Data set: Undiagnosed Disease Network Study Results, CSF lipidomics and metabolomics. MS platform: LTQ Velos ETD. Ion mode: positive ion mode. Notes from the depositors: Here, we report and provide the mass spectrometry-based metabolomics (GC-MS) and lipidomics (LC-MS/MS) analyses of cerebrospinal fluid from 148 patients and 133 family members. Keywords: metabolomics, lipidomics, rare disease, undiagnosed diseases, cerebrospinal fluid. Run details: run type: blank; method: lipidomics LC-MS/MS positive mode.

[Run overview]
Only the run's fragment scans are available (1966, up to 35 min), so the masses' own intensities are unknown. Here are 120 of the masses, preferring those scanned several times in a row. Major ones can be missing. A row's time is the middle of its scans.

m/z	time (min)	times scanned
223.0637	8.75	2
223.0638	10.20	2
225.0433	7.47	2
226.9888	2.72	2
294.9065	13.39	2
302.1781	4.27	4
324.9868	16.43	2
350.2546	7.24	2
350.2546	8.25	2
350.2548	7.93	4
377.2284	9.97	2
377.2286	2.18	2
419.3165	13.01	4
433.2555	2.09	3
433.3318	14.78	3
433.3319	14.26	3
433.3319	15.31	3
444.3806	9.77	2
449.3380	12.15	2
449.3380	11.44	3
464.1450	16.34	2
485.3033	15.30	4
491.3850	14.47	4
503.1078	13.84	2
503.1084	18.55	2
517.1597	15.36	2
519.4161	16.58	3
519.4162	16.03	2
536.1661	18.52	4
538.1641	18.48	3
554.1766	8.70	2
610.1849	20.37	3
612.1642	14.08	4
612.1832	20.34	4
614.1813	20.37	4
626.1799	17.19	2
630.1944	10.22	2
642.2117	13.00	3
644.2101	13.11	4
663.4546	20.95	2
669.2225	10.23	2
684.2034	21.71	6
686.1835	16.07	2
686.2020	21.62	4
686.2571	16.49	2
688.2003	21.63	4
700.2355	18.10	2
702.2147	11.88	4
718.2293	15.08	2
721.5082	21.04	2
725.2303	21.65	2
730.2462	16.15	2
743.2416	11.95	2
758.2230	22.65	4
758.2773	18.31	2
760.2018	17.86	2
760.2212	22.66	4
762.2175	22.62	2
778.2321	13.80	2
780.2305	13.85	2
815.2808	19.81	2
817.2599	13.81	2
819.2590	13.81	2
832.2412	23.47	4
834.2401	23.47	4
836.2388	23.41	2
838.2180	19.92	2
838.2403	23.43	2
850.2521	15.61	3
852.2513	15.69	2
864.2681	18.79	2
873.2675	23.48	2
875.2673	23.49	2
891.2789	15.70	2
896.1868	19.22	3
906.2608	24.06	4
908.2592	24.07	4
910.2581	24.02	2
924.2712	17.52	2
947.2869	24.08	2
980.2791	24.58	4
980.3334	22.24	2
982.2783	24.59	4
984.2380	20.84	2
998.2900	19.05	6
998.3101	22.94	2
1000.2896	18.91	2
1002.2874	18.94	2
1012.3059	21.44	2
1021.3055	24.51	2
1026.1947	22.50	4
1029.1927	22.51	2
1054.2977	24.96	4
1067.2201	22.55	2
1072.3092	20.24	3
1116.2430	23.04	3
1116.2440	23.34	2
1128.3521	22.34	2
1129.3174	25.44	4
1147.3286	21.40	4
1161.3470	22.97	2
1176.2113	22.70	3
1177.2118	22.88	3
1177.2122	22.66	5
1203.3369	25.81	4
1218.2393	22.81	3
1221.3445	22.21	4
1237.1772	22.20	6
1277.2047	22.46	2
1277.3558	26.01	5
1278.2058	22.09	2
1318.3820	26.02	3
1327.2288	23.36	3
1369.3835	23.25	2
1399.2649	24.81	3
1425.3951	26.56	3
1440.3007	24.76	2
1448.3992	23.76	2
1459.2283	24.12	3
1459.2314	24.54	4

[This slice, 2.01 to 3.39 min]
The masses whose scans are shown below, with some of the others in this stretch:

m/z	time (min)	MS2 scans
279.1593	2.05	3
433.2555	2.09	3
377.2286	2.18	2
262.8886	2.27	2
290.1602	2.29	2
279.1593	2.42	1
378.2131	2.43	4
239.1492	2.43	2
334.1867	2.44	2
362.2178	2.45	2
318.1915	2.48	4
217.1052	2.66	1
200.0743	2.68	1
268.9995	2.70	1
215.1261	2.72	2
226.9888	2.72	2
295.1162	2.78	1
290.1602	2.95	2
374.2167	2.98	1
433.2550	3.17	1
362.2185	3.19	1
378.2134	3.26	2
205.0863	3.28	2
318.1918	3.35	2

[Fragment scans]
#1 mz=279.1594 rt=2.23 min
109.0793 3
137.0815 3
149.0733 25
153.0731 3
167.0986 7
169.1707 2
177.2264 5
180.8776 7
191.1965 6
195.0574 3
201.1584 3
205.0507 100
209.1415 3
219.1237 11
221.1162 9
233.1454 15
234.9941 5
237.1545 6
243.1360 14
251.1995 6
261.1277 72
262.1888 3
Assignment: Tentative composition C16H23O4+. A better scan would help confirm this. Some main peaks are unassigned, so the spectrum may be mixed.

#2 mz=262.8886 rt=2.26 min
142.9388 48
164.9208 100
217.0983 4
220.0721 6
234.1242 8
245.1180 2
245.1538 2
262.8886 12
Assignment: Reads as inorganic or metal-containing ion. (p = 0.80)

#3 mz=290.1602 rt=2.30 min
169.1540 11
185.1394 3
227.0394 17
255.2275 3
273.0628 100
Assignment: Ion formula C13H24NO6+; adduct and structure open. A better scan would help confirm this. Some main peaks are unassigned, so the spectrum may be mixed.

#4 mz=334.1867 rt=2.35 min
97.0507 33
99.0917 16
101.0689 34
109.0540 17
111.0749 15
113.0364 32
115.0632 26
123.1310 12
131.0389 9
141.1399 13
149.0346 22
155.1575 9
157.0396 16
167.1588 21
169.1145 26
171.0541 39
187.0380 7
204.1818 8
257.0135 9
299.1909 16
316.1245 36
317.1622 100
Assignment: Ion formula C15H28NO7+; adduct and structure open. A better scan would help confirm this.

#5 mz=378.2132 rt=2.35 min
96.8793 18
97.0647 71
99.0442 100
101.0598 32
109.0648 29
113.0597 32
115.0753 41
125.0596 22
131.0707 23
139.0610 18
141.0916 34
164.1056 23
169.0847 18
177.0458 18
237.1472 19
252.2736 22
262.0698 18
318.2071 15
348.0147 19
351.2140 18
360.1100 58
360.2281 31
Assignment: Tentative composition C17H32NO8+. A better scan would help confirm this. (p = 0.75).
Annotated peaks:
- 97.0647 C6H9O+
- 99.0442 C5H7O2+
- 101.0598 C5H9O2+
- 109.0648 C7H9O+
- 113.0597 C6H9O2+
- 115.0753 C6H11O2+
- 125.0596 C7H9O2+
- 131.0707 C6H11O3+
- 139.0610 C4H11O5+
- 141.0916 C8H13O2+
- 164.1056 C10H14NO+
- 169.0847 C9H13O3+
- 237.1472 C14H21O3+

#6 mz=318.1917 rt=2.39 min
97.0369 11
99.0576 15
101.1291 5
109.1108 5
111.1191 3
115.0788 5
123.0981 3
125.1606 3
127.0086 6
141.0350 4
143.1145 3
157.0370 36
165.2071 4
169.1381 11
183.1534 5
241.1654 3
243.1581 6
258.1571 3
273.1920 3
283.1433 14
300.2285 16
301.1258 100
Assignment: Ion formula C15H28NO6+; adduct and structure open. A better scan would help confirm this. Some main peaks are unassigned, so the spectrum may be mixed.

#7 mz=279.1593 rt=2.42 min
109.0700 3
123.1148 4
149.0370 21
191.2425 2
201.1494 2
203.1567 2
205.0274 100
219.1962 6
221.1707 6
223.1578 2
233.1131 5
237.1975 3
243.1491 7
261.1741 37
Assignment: Ion formula C16H23O4+; adduct and structure open. A better scan would help confirm this. Some main peaks are unassigned, so the spectrum may be mixed.

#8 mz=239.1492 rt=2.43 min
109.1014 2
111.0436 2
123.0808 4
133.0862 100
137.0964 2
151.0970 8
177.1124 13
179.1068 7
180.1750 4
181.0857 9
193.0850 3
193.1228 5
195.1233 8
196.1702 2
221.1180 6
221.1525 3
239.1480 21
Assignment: Likely pentaethylene glycol, OCCOCCOCCOCCOCCO (C10H22O6, [M+H]+). (p = 0.88). Class: Organooxygen compounds.
Annotated peaks:
- 133.0862 C6H13O3+
- 151.0970 C6H15O4+ (C4H8O2 lost)
- 177.1124 C8H17O4+ (C2H6O2 lost)
- 195.1233 C8H19O5+ (C2H4O lost)
- 239.1480 C10H23O6+ (precursor)
Possible structures for C10H22O6 [M+H]+ (probability):
- pentaethylene glycol, OCCOCCOCCOCCOCCO (0.88)
- not listed (0.12)

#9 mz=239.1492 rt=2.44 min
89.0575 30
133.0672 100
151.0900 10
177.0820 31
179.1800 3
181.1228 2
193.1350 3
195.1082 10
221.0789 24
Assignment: Ion formula C10H23O6+; adduct and structure open. A better scan would help confirm this. Some main peaks are unassigned, so the spectrum may be mixed.

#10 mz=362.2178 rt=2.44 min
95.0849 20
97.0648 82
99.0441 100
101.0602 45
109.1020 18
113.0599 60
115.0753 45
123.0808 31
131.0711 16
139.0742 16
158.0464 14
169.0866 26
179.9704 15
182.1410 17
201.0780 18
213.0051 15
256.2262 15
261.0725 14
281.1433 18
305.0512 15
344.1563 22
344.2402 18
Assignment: Tentative composition C17H32NO7+. (p = 0.57).
Annotated peaks:
- 95.0849 C7H11+
- 97.0648 C6H9O+
- 99.0441 C5H7O2+
- 101.0602 C5H9O2+
- 109.1020 C8H13+
- 113.0599 C6H9O2+
- 115.0753 C6H11O2+
- 123.0808 C8H11O+
- 131.0711 C6H11O3+
- 139.0742 C8H11O2+
- 158.0464 C6H8NO4+
- 169.0866 C9H13O3+
- 256.2262 C15H30NO2+
Possible structures for C17H28O7 [M+NH4]+ (probability):
- [6-oxo-6-(2-prop-2-enoyloxyethoxy)hexyl] 6-hydroxyhexanoate, C=CC(=O)OCCOC(=O)CCCCCOC(=O)CCCCCO (0.20)
- not listed (0.80)

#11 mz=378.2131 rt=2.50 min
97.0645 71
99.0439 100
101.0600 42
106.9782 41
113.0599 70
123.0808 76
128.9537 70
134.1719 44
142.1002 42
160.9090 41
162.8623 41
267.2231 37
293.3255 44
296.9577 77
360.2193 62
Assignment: Tentative composition C17H32NO8+. The call may need more than this one scan.

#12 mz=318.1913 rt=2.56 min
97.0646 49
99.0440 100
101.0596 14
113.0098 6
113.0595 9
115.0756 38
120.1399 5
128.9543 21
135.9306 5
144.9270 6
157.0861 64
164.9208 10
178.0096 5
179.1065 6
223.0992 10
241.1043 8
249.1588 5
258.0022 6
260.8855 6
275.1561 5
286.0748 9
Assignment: C15H28NO6+; most likely C15H24O6 as [M+NH4]+. No structure assigned. (p = 0.88).
Annotated peaks:
- 97.0646 C6H9O+
- 99.0440 C5H7O2+
- 101.0596 C5H9O2+
- 113.0595 C6H9O2+
- 115.0756 C6H11O2+
- 157.0861 C8H13O3+

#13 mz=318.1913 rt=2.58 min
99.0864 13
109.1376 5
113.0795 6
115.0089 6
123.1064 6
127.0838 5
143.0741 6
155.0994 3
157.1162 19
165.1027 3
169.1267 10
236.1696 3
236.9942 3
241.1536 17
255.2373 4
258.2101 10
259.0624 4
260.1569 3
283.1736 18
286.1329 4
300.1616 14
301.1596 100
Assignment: Ion formula C15H28NO6+; adduct and structure open. A better scan would help confirm this. Some main peaks are unassigned, so the spectrum may be mixed.

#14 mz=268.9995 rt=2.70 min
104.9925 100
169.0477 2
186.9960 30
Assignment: Reads as salt cluster ion (C6H9O6Na4+). A better scan would help confirm this. (p = 0.93)

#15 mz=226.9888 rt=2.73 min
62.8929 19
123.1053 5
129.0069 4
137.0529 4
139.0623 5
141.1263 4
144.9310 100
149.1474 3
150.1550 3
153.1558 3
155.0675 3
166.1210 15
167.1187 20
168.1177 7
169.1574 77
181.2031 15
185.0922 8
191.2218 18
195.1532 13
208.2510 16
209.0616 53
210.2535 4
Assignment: Reads as inorganic or metal-containing ion. A better scan would help confirm this. (p = 0.67)

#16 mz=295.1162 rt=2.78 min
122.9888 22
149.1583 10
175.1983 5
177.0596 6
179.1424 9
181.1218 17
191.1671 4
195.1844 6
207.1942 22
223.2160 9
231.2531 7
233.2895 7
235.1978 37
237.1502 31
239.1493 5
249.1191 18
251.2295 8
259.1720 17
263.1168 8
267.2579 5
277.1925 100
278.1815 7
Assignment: Tentative composition C13H20NaO6+. This ion alone may not settle the call. Some main peaks are unassigned, so the spectrum may be mixed.

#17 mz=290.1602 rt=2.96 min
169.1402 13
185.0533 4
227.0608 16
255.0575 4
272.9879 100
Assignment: Ion formula C13H24NO6+; adduct and structure open. A better scan would help confirm this. Some main peaks are unassigned, so the spectrum may be mixed.

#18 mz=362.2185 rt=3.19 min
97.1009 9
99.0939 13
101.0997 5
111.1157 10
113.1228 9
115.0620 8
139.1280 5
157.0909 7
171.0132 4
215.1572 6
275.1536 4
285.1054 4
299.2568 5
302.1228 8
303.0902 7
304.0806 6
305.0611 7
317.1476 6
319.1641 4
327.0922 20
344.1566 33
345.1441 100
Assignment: Fragments with one fitting formula: 111.1157 C8H15+, 97.1009 C7H13+.

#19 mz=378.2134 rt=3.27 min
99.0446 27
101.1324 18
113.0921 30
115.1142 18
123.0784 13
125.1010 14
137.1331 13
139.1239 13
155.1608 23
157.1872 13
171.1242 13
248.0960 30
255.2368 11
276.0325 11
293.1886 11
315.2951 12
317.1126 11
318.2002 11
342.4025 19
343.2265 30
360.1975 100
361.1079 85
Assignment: Fragments with one fitting formula: 139.1239 C8H15N2+, 137.1331 C10H17+, 101.1324 C7H17+.

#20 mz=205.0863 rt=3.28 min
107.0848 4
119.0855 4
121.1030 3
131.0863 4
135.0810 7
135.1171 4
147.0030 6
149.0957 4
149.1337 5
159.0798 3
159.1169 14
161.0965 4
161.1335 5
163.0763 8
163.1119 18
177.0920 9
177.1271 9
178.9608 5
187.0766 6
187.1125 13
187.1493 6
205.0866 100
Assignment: Ion formula C12H13O3+; adduct and structure open. A better scan would help confirm this.

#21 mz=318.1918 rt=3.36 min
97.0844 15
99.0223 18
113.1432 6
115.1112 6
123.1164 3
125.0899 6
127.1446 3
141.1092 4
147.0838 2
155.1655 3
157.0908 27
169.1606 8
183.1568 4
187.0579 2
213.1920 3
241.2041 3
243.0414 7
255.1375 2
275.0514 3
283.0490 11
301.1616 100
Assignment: Ion formula C15H28NO6+; adduct and structure open. A better scan would help confirm this.

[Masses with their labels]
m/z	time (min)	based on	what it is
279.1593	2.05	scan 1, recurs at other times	tentatively C16H23O4+ (the spectrum may be mixed) (perhaps background, or a peak's tail)
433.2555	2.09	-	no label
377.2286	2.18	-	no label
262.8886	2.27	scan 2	probably an inorganic or metal-containing ion
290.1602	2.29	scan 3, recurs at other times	probably C13H24NO6+ (the spectrum may be mixed) (perhaps background, or a peak's tail)
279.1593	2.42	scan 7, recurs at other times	probably C16H23O4+ (the spectrum may be mixed) (perhaps background, or a peak's tail)
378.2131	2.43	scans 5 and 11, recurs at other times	tentatively C17H32NO8+ (perhaps background, or a peak's tail)
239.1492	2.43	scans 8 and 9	likely pentaethylene glycol, C10H22O6 [M+H]+, usually a lab contaminant
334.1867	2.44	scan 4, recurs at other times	probably C15H28NO7+ (perhaps background, or a peak's tail)
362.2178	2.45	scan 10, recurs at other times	tentatively C17H32NO7+ (perhaps background, or a peak's tail)
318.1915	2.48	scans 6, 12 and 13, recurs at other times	probably C15H24O6 [M+NH4]+ (perhaps background, or a peak's tail)
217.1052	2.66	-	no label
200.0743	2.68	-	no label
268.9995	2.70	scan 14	probably a salt cluster ion
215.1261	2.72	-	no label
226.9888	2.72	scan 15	probably an inorganic or metal-containing ion
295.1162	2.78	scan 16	tentatively C13H20NaO6+ (the spectrum may be mixed)
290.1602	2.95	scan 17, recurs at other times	probably C13H24NO6+ (the spectrum may be mixed) (perhaps background, or a peak's tail)
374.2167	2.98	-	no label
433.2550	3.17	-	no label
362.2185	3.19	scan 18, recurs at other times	no label (perhaps background, or a peak's tail)
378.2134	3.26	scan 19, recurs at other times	no label (perhaps background, or a peak's tail)
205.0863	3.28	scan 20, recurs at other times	probably C12H13O3+ (perhaps background, or a peak's tail)
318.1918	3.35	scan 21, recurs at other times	probably C15H28NO6+ (perhaps background, or a peak's tail)